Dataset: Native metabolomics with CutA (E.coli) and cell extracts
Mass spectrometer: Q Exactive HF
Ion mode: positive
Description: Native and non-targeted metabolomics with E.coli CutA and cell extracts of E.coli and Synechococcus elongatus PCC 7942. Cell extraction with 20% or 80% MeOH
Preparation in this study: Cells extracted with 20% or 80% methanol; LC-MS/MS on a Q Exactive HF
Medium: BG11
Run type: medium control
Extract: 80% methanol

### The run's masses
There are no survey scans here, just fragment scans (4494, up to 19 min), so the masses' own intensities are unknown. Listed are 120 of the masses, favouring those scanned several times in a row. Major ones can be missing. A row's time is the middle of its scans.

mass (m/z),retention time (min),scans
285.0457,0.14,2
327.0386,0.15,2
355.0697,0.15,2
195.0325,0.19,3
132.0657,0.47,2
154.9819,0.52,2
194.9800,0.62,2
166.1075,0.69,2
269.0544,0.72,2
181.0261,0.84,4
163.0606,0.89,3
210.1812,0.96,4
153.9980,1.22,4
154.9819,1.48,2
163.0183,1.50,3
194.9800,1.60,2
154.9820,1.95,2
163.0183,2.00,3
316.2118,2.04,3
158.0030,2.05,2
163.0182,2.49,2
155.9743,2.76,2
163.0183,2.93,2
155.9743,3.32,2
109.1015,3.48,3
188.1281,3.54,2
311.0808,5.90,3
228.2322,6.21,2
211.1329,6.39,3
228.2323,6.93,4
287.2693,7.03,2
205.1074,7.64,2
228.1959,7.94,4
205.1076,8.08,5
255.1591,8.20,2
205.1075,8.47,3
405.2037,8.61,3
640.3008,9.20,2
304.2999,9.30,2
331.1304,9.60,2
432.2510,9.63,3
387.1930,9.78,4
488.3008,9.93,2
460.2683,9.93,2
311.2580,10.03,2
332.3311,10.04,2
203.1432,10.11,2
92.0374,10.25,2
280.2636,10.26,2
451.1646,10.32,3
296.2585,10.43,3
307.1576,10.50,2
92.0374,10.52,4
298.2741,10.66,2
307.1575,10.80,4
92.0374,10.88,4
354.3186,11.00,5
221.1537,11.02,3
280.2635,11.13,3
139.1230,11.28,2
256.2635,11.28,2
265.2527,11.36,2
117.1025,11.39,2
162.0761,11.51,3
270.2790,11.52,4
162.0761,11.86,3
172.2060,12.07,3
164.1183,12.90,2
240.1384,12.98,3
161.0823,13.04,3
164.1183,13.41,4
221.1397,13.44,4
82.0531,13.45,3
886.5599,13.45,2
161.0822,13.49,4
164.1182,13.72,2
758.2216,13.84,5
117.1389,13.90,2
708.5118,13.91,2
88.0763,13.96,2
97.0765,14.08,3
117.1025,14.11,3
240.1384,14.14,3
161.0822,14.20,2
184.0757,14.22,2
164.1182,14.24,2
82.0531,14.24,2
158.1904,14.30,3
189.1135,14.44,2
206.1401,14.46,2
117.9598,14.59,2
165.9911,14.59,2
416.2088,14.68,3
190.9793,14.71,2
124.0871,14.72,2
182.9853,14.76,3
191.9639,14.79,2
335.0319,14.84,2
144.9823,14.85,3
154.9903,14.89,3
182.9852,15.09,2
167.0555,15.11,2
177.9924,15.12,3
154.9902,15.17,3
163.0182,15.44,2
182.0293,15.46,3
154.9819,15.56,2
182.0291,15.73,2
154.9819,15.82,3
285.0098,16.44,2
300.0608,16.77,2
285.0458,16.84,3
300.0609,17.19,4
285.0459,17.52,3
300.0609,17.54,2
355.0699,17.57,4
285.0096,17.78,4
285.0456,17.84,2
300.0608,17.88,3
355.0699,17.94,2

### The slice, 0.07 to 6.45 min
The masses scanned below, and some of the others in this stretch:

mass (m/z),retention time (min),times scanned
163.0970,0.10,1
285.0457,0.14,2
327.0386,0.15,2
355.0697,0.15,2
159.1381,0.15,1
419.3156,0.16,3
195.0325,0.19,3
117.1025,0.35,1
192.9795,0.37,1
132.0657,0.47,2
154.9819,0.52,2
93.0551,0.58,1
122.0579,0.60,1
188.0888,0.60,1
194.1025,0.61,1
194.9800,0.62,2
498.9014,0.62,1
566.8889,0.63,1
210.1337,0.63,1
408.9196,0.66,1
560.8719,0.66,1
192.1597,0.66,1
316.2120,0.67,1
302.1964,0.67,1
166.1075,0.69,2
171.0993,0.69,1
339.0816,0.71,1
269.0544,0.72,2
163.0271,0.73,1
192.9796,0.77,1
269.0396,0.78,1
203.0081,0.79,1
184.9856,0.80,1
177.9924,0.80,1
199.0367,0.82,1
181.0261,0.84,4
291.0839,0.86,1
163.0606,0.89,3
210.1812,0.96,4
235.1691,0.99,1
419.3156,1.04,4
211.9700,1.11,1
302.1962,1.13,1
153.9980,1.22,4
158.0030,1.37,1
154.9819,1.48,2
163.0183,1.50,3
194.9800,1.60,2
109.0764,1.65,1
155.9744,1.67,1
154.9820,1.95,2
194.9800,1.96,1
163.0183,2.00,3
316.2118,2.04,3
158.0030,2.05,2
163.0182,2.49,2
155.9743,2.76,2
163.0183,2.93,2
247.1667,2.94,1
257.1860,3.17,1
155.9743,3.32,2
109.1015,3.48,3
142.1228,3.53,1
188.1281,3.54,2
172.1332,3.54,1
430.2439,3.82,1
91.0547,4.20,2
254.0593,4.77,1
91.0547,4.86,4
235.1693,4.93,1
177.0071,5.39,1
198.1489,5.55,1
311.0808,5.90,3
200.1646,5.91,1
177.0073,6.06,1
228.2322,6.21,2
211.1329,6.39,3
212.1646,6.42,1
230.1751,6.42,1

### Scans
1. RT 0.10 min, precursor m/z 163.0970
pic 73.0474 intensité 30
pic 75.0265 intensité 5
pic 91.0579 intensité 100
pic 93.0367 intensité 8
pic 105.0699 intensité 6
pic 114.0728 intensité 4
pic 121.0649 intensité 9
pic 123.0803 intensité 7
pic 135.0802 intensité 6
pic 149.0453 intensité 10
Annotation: Formula: undetermined. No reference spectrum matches.

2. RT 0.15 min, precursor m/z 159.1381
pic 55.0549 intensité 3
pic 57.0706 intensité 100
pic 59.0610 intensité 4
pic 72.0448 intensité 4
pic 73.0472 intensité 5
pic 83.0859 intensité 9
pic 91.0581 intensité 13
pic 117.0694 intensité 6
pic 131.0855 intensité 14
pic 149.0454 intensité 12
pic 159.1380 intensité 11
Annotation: Ion C9H19O2+, likely [M+H]+ of C9H18O2; structure open. Estimated probability 0.99.
Annotated peaks:
  159.1380 C9H19O2+ (precursor)
  83.0859 C6H11+
  57.0706 C4H9+

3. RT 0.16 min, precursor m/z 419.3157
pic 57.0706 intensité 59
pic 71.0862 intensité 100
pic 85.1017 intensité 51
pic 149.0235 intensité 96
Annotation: Formula only (level 4): C26H42O4, [M+H]+.
Annotated peaks:
  149.0235 C8H5O3+
  85.1017 C6H13+
  71.0862 C5H11+
  57.0706 C4H9+

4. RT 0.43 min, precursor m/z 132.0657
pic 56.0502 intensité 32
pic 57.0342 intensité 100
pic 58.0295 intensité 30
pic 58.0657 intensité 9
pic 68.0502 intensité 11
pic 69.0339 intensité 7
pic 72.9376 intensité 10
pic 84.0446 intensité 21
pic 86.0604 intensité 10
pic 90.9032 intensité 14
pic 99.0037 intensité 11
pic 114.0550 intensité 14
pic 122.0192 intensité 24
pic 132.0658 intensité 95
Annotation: Ion C5H10NO3+, likely [M+H]+ of C5H9NO3; structure open. Estimated probability 0.73.
Annotated peaks:
  132.0658 C5H10NO3+ (precursor)
  114.0550 C5H8NO2+
  86.0604 C4H8NO+
  84.0446 C4H6NO+
  69.0339 C4H5O+
  68.0502 C4H6N+
  58.0657 C3H8N+
  58.0295 C2H4NO+
  57.0342 C3H5O+
  56.0502 C3H6N+
Possible structures for C5H9NO3 [M+H]+ (probability):
  [2-(hydroxymethyl)-4,5-dihydro-1,3-oxazol-4-yl]methanol, OCC1=NC(CO)CO1 (0.32)
  2-(hydroxymethyl)-3,4-dihydro-2H-pyrrole-3,4-diol, OCC1N=CC(O)C1O (0.06)
  [4-(hydroxymethyl)-5H-1,3-oxazol-4-yl]methanol, OCC1(CO)COC=N1 (0.06)
  5-(hydroxymethyl)-4,6-dihydro-1,3-oxazin-5-ol, OCC1(O)CN=COC1 (0.04)
  O=CN1CC(O)(CO)C1 (in silico) (0.03)
  not listed (0.49)

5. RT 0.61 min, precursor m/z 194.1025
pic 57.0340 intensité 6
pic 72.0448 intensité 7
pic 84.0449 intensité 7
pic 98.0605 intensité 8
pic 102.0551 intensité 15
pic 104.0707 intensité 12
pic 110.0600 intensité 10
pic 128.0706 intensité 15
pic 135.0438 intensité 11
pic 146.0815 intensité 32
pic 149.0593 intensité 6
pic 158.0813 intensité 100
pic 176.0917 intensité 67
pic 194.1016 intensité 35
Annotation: Ion formula C7H16NO5+; adduct and structure open. Estimated probability 1.00.
Annotated peaks:
  194.1016 C7H16NO5+ (precursor)
  176.0917 C7H14NO4+
  158.0813 C7H12NO3+
  146.0815 C6H12NO3+
  128.0706 C6H10NO2+
  110.0600 C6H8NO+
  104.0707 C4H10NO2+
  102.0551 C4H8NO2+
  98.0605 C5H8NO+
  84.0449 C4H6NO+
  72.0448 C3H6NO+
  57.0340 C3H5O+

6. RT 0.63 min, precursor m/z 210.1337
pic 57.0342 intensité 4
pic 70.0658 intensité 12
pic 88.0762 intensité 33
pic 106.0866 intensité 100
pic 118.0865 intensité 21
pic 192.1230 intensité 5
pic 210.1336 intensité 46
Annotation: Ion formula C8H20NO5+; adduct and structure open. Estimated probability 1.00. Likely class: Organonitrogen compounds.
Annotated peaks:
  210.1336 C8H20NO5+ (precursor)
  192.1230 C8H18NO4+
  118.0865 C5H12NO2+
  106.0866 C4H12NO2+
  88.0762 C4H10NO+
  70.0658 C4H8N+
  57.0342 C3H5O+

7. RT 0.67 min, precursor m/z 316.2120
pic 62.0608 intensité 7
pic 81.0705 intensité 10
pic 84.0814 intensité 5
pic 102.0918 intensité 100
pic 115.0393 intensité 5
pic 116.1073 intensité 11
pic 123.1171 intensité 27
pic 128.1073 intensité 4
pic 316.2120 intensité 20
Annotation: [M+H]+ of C16H29NO5; a weak lead is COC(=O)CCC(=O)OCCN1C(C)(C)CC(O)CC1(C)C or something close to it. Estimated probability 0.52.
Annotated peaks:
  316.2120 C16H30NO5+ (precursor)
  123.1171 C9H15+
  116.1073 C6H14NO+
  115.0393 C5H7O3+
  102.0918 C5H12NO+
  84.0814 C5H10N+
  81.0705 C6H9+
  62.0608 C2H8NO+
Possible structures for C16H29NO5 [M+H]+ (probability):
  COC(=O)CCC(=O)OCCN1C(C)(C)CC(O)CC1(C)C (0.32)
  C=C(CC(=O)OC)OOCCN1C(C)(C)CC(O)CC1(C)C (0.06)
  COC(=O)CCC(=O)OCCN1C(C)(C)CCC(O)C1(C)C (0.05)
  COC(=O)CCC(=O)OC1CC(C)(C)N(CCO)C(C)(C)C1 (in silico) (0.03)
  not listed (0.54)

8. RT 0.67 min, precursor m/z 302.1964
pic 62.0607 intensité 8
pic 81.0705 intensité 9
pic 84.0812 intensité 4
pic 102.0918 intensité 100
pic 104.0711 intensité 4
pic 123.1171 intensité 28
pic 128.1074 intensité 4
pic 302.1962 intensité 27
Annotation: [M+H]+ of C15H27NO5; a weak lead is CC1(C)CC(OC(=O)CCC(=O)O)CC(C)(C)N1CCO or something close to it. Estimated probability 0.52.
Annotated peaks:
  302.1962 C15H28NO5+ (precursor)
  123.1171 C9H15+
  102.0918 C5H12NO+
  81.0705 C6H9+
  62.0607 C2H8NO+
Possible structures for C15H27NO5 [M+H]+ (probability):
  CC1(C)CC(OC(=O)CCC(=O)O)CC(C)(C)N1CCO (0.38)
  CC1(C)CC(O)CC(C)(C)N1CCOC(=O)CCC(=O)O (0.05)
  CCON1C(C)(C)CC(OC(=O)CCC(=O)O)CC1(C)C (0.04)
  CC(O)N1C(C)(C)CC(OC(=O)CCC(=O)O)CC1(C)C (0.03)
  not listed (0.50)

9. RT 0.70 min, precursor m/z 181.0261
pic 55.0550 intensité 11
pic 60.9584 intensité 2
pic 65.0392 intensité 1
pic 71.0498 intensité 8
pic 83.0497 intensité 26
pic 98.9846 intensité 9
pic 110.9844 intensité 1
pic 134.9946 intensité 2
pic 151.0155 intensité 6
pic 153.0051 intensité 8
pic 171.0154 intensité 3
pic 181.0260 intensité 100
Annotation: Ion formula C5H10O5P+; adduct and structure open. Estimated probability 0.96.
Annotated peaks:
  181.0260 C5H10O5P+ (precursor)
  151.0155 C4H8O4P+
  98.9846 H4O4P+
  83.0497 C5H7O+
  71.0498 C4H7O+
  65.0392 C5H5+
  55.0550 C4H7+
Possible structures for C5H9O5P [M+H]+ (probability):
  O=P12OCC(CO)(CO1)CO2 (0.31)
  O=P1(O)OCC2(COC2)CO1 (in silico) (0.06)
  not listed (0.63)

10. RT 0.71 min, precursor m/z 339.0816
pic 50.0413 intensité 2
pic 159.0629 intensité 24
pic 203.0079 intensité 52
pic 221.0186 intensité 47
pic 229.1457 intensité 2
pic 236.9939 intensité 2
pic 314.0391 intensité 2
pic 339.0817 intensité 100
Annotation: Ranked ion formulas (unconfirmed): C10H21NaO9P+ 0.51. If right, neutral C10H21O9P, [M+Na]+. Assuming C10H21NaO9P+: peaks explained: 221.0186 C5H11NaO6P+, 203.0079 C5H9NaO5P+, 159.0629 C5H12NaO4+. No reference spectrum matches.

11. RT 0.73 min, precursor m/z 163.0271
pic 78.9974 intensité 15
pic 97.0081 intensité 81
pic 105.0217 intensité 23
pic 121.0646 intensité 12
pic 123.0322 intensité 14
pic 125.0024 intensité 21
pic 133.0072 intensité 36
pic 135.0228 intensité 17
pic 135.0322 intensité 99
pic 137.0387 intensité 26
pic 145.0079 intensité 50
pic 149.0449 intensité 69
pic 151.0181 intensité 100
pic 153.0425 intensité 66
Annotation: Precursor loses CO to 135.0322. Formula: undetermined. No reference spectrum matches.

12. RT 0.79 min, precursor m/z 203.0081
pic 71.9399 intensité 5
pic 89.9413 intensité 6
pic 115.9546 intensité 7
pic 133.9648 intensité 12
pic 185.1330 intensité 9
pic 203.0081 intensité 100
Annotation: Ion formula C5H9NaO5P+; adduct and structure open. Another ion of the same compound would help confirm this.

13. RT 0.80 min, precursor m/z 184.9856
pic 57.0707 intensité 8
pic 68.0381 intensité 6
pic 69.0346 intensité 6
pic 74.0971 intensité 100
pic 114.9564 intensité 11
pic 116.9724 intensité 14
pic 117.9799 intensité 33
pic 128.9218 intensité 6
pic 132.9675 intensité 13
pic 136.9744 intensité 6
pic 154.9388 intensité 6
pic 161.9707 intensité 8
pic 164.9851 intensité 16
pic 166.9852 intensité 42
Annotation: Formula: undetermined. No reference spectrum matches.

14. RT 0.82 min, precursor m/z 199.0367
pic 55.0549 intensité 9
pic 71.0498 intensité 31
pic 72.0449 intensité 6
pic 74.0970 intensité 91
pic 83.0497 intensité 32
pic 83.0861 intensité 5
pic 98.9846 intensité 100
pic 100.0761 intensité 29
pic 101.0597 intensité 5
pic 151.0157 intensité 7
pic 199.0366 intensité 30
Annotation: Ion C5H12O6P+, likely [M+H]+ of C5H11O6P; structure open. Estimated probability 0.71.
Annotated peaks:
  199.0366 C5H12O6P+ (precursor)
  151.0157 C4H8O4P+
  101.0597 C5H9O2+
  98.9846 H4O4P+
  83.0497 C5H7O+
  71.0498 C4H7O+
  55.0549 C4H7+
Possible structures (probability):
  2-C-Methylerythritol 4-phosphate, CC(O)(CO)C(O)COP(=O)(O)O as [M+H-H2O]+ (0.06)
  CC1(CO)OP(=O)(O)OCC1O as [M+H]+ (0.05)
  O=P1(O)OCC(CO)(CO)CO1 as [M+H]+ (0.04)
  O=P(O)(O)OCC1(CO)COC1 as [M+H]+ (in silico) (0.03)
  not listed (0.82)

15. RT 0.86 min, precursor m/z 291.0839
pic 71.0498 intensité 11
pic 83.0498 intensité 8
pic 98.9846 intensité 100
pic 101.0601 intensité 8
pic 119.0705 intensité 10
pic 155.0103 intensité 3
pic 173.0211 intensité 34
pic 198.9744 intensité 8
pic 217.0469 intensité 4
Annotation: Ranked ion formulas (unconfirmed): C8H20O9P+ 0.62; C13H16NaO6+ 0.33. If right, neutral C8H19O9P, [M+H]+. Assuming C8H20O9P+: fragment formulas: 217.0469 C5H14O7P+, 173.0211 C3H10O6P+, 119.0705 C5H11O3+, 101.0601 C5H9O2+, 98.9846 H4O4P+, 83.0498 C5H7O+, 71.0498 C4H7O+. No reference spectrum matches.

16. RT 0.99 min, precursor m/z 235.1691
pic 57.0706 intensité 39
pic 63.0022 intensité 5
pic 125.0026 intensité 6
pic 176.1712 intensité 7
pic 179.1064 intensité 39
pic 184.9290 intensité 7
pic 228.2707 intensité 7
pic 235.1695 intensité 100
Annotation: [M+H]+ of C15H22O2; best candidate, uncertain: 3,5-Ditert-butyl-4-hydroxybenzaldehyde, CC(C)(C)c1cc(C=O)cc(C(C)(C)C)c1O. Estimated probability 0.56.
Annotated peaks:
  235.1695 C15H23O2+ (precursor)
  179.1064 C11H15O2+
  57.0706 C4H9+
Possible structures for C15H22O2 [M+H]+ (probability):
  3,5-Ditert-butyl-4-hydroxybenzaldehyde, CC(C)(C)c1cc(C=O)cc(C(C)(C)C)c1O (0.56)
  3,5-Di-tert-butylsalicylaldehyde, CC(C)(C)c1cc(C=O)c(O)c(C(C)(C)C)c1 (0.09)
  not listed (0.35)

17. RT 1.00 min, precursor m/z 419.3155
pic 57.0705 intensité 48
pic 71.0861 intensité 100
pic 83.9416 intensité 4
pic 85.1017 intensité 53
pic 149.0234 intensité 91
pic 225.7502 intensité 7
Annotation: Formula C26H42O4 ([M+H]+), rings plus double bonds: 6. No structure assigned.
Annotated peaks:
  149.0234 C8H5O3+
  85.1017 C6H13+
  71.0861 C5H11+
  57.0705 C4H9+

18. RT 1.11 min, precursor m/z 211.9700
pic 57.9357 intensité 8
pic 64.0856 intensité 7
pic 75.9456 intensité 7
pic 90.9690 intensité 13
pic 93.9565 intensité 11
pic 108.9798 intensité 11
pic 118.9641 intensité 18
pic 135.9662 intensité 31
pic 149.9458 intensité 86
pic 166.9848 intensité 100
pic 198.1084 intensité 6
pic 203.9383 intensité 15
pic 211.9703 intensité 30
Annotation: Likely inorganic or metal-containing ion. Estimated probability 0.65.

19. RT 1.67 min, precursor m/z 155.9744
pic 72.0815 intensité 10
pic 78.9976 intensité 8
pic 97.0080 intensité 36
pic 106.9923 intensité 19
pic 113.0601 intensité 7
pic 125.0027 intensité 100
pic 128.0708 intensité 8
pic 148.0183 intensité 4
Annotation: Formula: undetermined. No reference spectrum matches.

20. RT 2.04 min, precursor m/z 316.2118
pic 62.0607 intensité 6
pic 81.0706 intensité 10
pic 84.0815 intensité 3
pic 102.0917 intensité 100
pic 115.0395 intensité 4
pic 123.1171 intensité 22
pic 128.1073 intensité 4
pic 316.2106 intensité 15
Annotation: Ion C16H30NO5+, likely [M+H]+ of C16H29NO5; structure open. Estimated probability 0.90.
Annotated peaks:
  316.2106 C16H30NO5+ (precursor)
  128.1073 C7H14NO+
  123.1171 C9H15+
  102.0917 C5H12NO+
  81.0706 C6H9+
  62.0607 C2H8NO+
Possible structures for C16H29NO5 [M+H]+ (probability):
  COC(=O)CCC(=O)OCCN1C(C)(C)CC(O)CC1(C)C (0.11)
  CC1(C)CC(OC(=O)CCCC(=O)O)CC(C)(C)N1CCO (in silico) (0.03)
  COC(=O)CCC(=O)OC1CC(C)(C)N(CCO)C(C)(C)C1 (in silico) (0.03)
  not listed (0.83)

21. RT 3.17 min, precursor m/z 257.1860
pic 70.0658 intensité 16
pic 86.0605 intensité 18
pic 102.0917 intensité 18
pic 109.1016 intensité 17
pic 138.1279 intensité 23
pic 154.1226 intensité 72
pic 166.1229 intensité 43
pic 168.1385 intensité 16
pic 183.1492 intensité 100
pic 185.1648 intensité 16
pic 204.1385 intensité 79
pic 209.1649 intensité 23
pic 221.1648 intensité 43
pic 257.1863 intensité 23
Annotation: Ion C13H25N2O3+, likely [M+H]+ of C13H24N2O3; structure open. Estimated probability 0.71.
Annotated peaks:
  257.1863 C13H25N2O3+ (precursor)
  221.1648 C13H21N2O+
  209.1649 C12H21N2O+
  204.1385 C13H18NO+
  185.1648 C10H21N2O+
  183.1492 C10H19N2O+
  168.1385 C10H18NO+
  166.1229 C10H16NO+
  154.1226 C9H16NO+
  138.1279 C9H16N+
  109.1016 C8H13+
  102.0917 C5H12NO+
  86.0605 C4H8NO+
  70.0658 C4H8N+

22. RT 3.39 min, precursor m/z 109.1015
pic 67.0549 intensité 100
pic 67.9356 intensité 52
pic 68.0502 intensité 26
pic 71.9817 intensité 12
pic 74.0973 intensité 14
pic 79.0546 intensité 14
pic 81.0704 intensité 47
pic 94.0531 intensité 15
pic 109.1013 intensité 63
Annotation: Ion formula C8H13+; adduct and structure open. May be an in-source fragment. Estimated probability 0.93.
Annotated peaks:
  109.1013 C8H13+ (precursor)
  81.0704 C6H9+
  79.0546 C6H7+
  67.0549 C5H7+

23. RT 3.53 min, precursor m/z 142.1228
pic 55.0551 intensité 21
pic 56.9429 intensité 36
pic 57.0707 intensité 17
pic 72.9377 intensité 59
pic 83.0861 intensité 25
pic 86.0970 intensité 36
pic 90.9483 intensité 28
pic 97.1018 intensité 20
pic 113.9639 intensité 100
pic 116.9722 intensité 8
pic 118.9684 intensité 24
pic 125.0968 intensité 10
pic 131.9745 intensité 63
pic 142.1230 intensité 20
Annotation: Likely inorganic or metal-containing ion. Estimated probability 0.80.

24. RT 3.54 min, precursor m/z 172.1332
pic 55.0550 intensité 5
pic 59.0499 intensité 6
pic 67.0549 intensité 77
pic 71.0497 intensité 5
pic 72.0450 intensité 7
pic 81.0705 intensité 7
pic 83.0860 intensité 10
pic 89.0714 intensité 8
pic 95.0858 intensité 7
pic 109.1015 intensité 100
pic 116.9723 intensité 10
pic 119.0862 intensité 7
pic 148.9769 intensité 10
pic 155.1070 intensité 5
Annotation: Ion C9H18NO2+, likely [M+NH4]+ of C9H14O2; structure open. Estimated probability 0.80.
Annotated peaks:
  155.1070 C9H15O2+
  119.0862 C9H11+
  109.1015 C8H13+
  95.0858 C7H11+
  83.0860 C6H11+
  81.0705 C6H9+
  71.0497 C4H7O+
  67.0549 C5H7+
  59.0499 C3H7O+
  55.0550 C4H7+

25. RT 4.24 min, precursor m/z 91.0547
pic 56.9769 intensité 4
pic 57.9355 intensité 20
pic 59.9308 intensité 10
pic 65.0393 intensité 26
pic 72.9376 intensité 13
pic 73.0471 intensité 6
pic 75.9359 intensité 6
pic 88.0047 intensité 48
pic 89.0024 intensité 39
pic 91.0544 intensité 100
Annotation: Tentative composition C7H7+. This spectrum alone may not be enough to confirm it.

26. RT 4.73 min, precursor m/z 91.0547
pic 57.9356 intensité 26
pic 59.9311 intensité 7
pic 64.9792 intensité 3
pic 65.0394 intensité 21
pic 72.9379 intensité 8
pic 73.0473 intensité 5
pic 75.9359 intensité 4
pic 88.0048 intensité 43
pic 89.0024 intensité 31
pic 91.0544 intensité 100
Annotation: Tentative composition C7H7+. This spectrum alone may not be enough to confirm it.

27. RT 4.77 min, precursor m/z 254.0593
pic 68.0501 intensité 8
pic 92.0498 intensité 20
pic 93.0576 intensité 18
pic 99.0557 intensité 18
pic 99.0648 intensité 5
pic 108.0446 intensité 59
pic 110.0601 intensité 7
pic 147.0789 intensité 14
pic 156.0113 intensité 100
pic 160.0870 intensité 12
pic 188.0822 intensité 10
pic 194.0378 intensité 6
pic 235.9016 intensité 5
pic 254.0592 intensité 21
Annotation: Ion C10H12N3O3S+, likely [M+H]+ of C10H11N3O3S; structure open. Estimated probability 1.00. Likely class: Benzene and substituted derivatives.
Annotated peaks:
  254.0592 C10H12N3O3S+ (precursor)
  194.0378 C8H8N3OS+
  188.0822 C10H10N3O+
  160.0870 C9H10N3+
  156.0113 C6H6NO2S+
  147.0789 C8H9N3+•
  110.0601 C6H8NO+
  108.0446 C6H6NO+
  99.0557 C4H7N2O+
  93.0576 C6H7N+•
  92.0498 C6H6N+
  68.0501 C4H6N+

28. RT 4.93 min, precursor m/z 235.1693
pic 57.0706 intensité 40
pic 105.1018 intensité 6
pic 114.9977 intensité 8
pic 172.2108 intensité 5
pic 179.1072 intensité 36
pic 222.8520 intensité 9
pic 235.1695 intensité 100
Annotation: [M+H]+ of C15H22O2; a weak lead is 3,5-Ditert-butyl-4-hydroxybenzaldehyde, CC(C)(C)c1cc(C=O)cc(C(C)(C)C)c1O or something close to it. Estimated probability 0.66.
Annotated peaks:
  235.1695 C15H23O2+ (precursor)
  179.1072 C11H15O2+
  57.0706 C4H9+
Possible structures for C15H22O2 [M+H]+ (probability):
  3,5-Ditert-butyl-4-hydroxybenzaldehyde, CC(C)(C)c1cc(C=O)cc(C(C)(C)C)c1O (0.49)
  3,5-Di-tert-butylsalicylaldehyde, CC(C)(C)c1cc(C=O)c(O)c(C(C)(C)C)c1 (0.09)
  not listed (0.42)

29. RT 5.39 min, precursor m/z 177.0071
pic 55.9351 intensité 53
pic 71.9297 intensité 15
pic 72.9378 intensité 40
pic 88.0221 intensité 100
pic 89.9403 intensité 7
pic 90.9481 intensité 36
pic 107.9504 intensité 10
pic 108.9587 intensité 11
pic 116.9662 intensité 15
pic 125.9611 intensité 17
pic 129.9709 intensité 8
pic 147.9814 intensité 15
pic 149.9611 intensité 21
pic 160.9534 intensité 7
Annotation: Likely inorganic or metal-containing ion. Estimated probability 0.80.

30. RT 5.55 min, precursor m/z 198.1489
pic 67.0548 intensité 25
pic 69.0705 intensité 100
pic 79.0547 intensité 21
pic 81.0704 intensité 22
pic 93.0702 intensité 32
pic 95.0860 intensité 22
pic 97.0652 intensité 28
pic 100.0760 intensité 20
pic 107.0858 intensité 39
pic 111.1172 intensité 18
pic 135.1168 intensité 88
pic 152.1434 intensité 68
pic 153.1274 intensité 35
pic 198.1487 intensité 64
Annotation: Ion formula C11H20NO2+; adduct and structure open. Estimated probability 1.00.
Annotated peaks:
  198.1487 C11H20NO2+ (precursor)
  153.1274 C10H17O+
  152.1434 C10H18N+
  135.1168 C10H15+
  111.1172 C8H15+
  107.0858 C8H11+
  100.0760 C5H10NO+
  97.0652 C6H9O+
  95.0860 C7H11+
  93.0702 C7H9+
  81.0704 C6H9+
  79.0547 C6H7+
  69.0705 C5H9+
  67.0548 C5H7+

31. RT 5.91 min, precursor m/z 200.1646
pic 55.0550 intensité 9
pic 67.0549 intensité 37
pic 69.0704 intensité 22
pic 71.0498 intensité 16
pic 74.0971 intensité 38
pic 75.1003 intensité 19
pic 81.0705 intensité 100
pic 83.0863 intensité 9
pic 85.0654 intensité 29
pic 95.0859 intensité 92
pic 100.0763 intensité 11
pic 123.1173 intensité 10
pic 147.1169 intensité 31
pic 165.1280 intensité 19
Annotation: Ion formula C11H22NO2+; adduct and structure open. Estimated probability 0.99.
Annotated peaks:
  165.1280 C11H17O+
  147.1169 C11H15+
  123.1173 C9H15+
  100.0763 C5H10NO+
  95.0859 C7H11+
  85.0654 C5H9O+
  83.0863 C6H11+
  81.0705 C6H9+
  74.0971 C4H12N+
  71.0498 C4H7O+
  69.0704 C5H9+
  67.0549 C5H7+
  55.0550 C4H7+

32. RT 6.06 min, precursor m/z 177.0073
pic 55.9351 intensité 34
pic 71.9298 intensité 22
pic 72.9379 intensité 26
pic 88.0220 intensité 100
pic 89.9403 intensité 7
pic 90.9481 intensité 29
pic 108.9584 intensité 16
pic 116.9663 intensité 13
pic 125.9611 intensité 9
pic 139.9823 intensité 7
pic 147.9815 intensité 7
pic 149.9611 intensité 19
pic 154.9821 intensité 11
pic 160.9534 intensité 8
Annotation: Likely inorganic or metal-containing ion. Estimated probability 0.80.

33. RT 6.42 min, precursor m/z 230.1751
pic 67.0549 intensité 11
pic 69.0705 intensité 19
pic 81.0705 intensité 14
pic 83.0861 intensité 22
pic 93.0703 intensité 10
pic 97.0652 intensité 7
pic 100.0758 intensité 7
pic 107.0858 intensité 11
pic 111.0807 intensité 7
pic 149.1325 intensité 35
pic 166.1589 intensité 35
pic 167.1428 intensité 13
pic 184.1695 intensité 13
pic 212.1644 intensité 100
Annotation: Ion C12H24NO3+, likely [M+H]+ of C12H23NO3; structure open. Estimated probability 0.96. Likely class: Fatty Acyls.
Annotated peaks:
  212.1644 C12H22NO2+
  184.1695 C11H22NO+
  167.1428 C11H19O+
  166.1589 C11H20N+
  149.1325 C11H17+
  111.0807 C7H11O+
  107.0858 C8H11+
  100.0758 C5H10NO+
  97.0652 C6H9O+
  93.0703 C7H9+
  83.0861 C6H11+
  81.0705 C6H9+
  69.0705 C5H9+
  67.0549 C5H7+
Possible structures for C12H23NO3 [M+H]+ (probability):
  12-amino-12-oxododecanoic acid, NC(=O)CCCCCCCCCCC(=O)O (in silico) (0.21)
  not listed (0.79)

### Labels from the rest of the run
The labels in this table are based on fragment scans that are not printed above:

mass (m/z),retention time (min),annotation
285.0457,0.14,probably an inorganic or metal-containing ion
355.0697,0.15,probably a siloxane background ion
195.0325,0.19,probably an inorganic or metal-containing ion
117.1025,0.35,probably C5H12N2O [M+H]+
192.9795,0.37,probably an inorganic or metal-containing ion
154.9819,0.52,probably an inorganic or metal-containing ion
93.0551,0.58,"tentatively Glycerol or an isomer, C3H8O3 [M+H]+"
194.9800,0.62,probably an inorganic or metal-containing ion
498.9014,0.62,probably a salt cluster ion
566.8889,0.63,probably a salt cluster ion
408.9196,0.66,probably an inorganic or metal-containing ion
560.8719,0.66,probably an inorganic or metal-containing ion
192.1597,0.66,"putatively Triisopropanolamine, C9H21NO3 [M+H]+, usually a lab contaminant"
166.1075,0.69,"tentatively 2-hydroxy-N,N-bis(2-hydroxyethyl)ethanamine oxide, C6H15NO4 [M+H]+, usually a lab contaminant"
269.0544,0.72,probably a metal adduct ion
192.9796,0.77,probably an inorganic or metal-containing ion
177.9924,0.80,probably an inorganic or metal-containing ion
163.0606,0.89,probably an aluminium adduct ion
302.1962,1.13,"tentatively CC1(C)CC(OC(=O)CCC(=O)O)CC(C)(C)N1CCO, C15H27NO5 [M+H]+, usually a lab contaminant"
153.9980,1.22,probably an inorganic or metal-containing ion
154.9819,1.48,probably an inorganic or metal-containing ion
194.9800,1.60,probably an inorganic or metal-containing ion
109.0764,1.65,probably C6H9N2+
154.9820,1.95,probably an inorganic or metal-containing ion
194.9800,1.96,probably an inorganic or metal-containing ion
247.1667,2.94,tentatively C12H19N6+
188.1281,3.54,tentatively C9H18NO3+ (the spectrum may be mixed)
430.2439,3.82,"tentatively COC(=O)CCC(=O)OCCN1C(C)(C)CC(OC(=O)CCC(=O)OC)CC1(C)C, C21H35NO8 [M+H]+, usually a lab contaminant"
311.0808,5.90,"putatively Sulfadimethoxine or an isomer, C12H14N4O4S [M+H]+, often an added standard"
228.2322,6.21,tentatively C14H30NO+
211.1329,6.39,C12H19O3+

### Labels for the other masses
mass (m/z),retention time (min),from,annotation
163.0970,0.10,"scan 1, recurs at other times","unknown (perhaps background, or a peak's tail)"
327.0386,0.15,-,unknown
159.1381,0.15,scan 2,probably C9H18O2 [M+H]+
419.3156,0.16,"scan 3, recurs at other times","probably C26H42O4 [M+H]+ (perhaps background, or a peak's tail)"
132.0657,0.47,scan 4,probably C5H9NO3 [M+H]+
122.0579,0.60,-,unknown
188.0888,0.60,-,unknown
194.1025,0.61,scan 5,C7H16NO5+
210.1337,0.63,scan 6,C8H20NO5+
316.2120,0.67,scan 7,"tentatively COC(=O)CCC(=O)OCCN1C(C)(C)CC(O)CC1(C)C or an isomer, C16H29NO5 [M+H]+, usually a lab contaminant"
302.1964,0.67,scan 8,"tentatively CC1(C)CC(OC(=O)CCC(=O)O)CC(C)(C)N1CCO or an isomer, C15H27NO5 [M+H]+, usually a lab contaminant"
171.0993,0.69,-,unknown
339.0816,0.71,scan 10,unknown
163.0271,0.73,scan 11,unknown
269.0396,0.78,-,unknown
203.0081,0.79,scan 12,probably C5H9NaO5P+
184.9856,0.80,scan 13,unknown
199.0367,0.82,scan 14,probably C5H11O6P [M+H]+
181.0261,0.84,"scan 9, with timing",probably [M+H-H2O]+ of the molecule that gives 199.0367 (C5H11O6P)
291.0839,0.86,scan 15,unknown
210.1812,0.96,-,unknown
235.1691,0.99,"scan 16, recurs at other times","tentatively 3,5-Ditert-butyl-4-hydroxybenzaldehyde, C15H22O2 [M+H]+, usually a lab contaminant (perhaps background, or a peak's tail)"
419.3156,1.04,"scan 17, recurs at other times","probably C26H42O4 [M+H]+ (perhaps background, or a peak's tail)"
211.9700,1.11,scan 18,probably an inorganic or metal-containing ion
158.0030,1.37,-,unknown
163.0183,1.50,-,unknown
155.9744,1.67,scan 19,unknown
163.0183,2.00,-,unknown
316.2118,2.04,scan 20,probably C16H29NO5 [M+H]+
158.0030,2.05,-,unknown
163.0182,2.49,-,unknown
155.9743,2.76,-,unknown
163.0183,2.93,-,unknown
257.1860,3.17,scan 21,probably C13H24N2O3 [M+H]+
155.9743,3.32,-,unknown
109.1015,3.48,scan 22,probably C8H13+
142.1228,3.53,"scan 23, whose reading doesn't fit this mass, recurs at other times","unknown (perhaps background, or a peak's tail)"
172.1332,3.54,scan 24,probably C9H14O2 [M+NH4]+
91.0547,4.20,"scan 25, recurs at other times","tentatively C7H7+ (perhaps background, or a peak's tail)"
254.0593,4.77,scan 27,probably C10H11N3O3S [M+H]+
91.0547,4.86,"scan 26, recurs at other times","tentatively C7H7+ (perhaps background, or a peak's tail)"
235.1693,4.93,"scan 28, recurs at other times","tentatively 3,5-Ditert-butyl-4-hydroxybenzaldehyde or an isomer, C15H22O2 [M+H]+, usually a lab contaminant (perhaps background, or a peak's tail)"
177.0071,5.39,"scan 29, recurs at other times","probably an inorganic or metal-containing ion (perhaps background, or a peak's tail)"
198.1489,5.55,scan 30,C11H20NO2+
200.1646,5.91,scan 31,C11H22NO2+
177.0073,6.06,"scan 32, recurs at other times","probably an inorganic or metal-containing ion (perhaps background, or a peak's tail)"
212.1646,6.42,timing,probably [M+H-H2O]+ of the molecule that gives 230.1751 (C12H23NO3)
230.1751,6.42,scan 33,probably C12H23NO3 [M+H]+

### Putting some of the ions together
- At 0.82 min, 2 masses probably come from one molecule, C5H11O6P: 199.0367 [M+H]+ and 181.0261 [M+H-H2O]+.
- At 6.42 min, 2 masses probably come from one molecule, C12H23NO3: 230.1751 [M+H]+ and 212.1646 [M+H-H2O]+.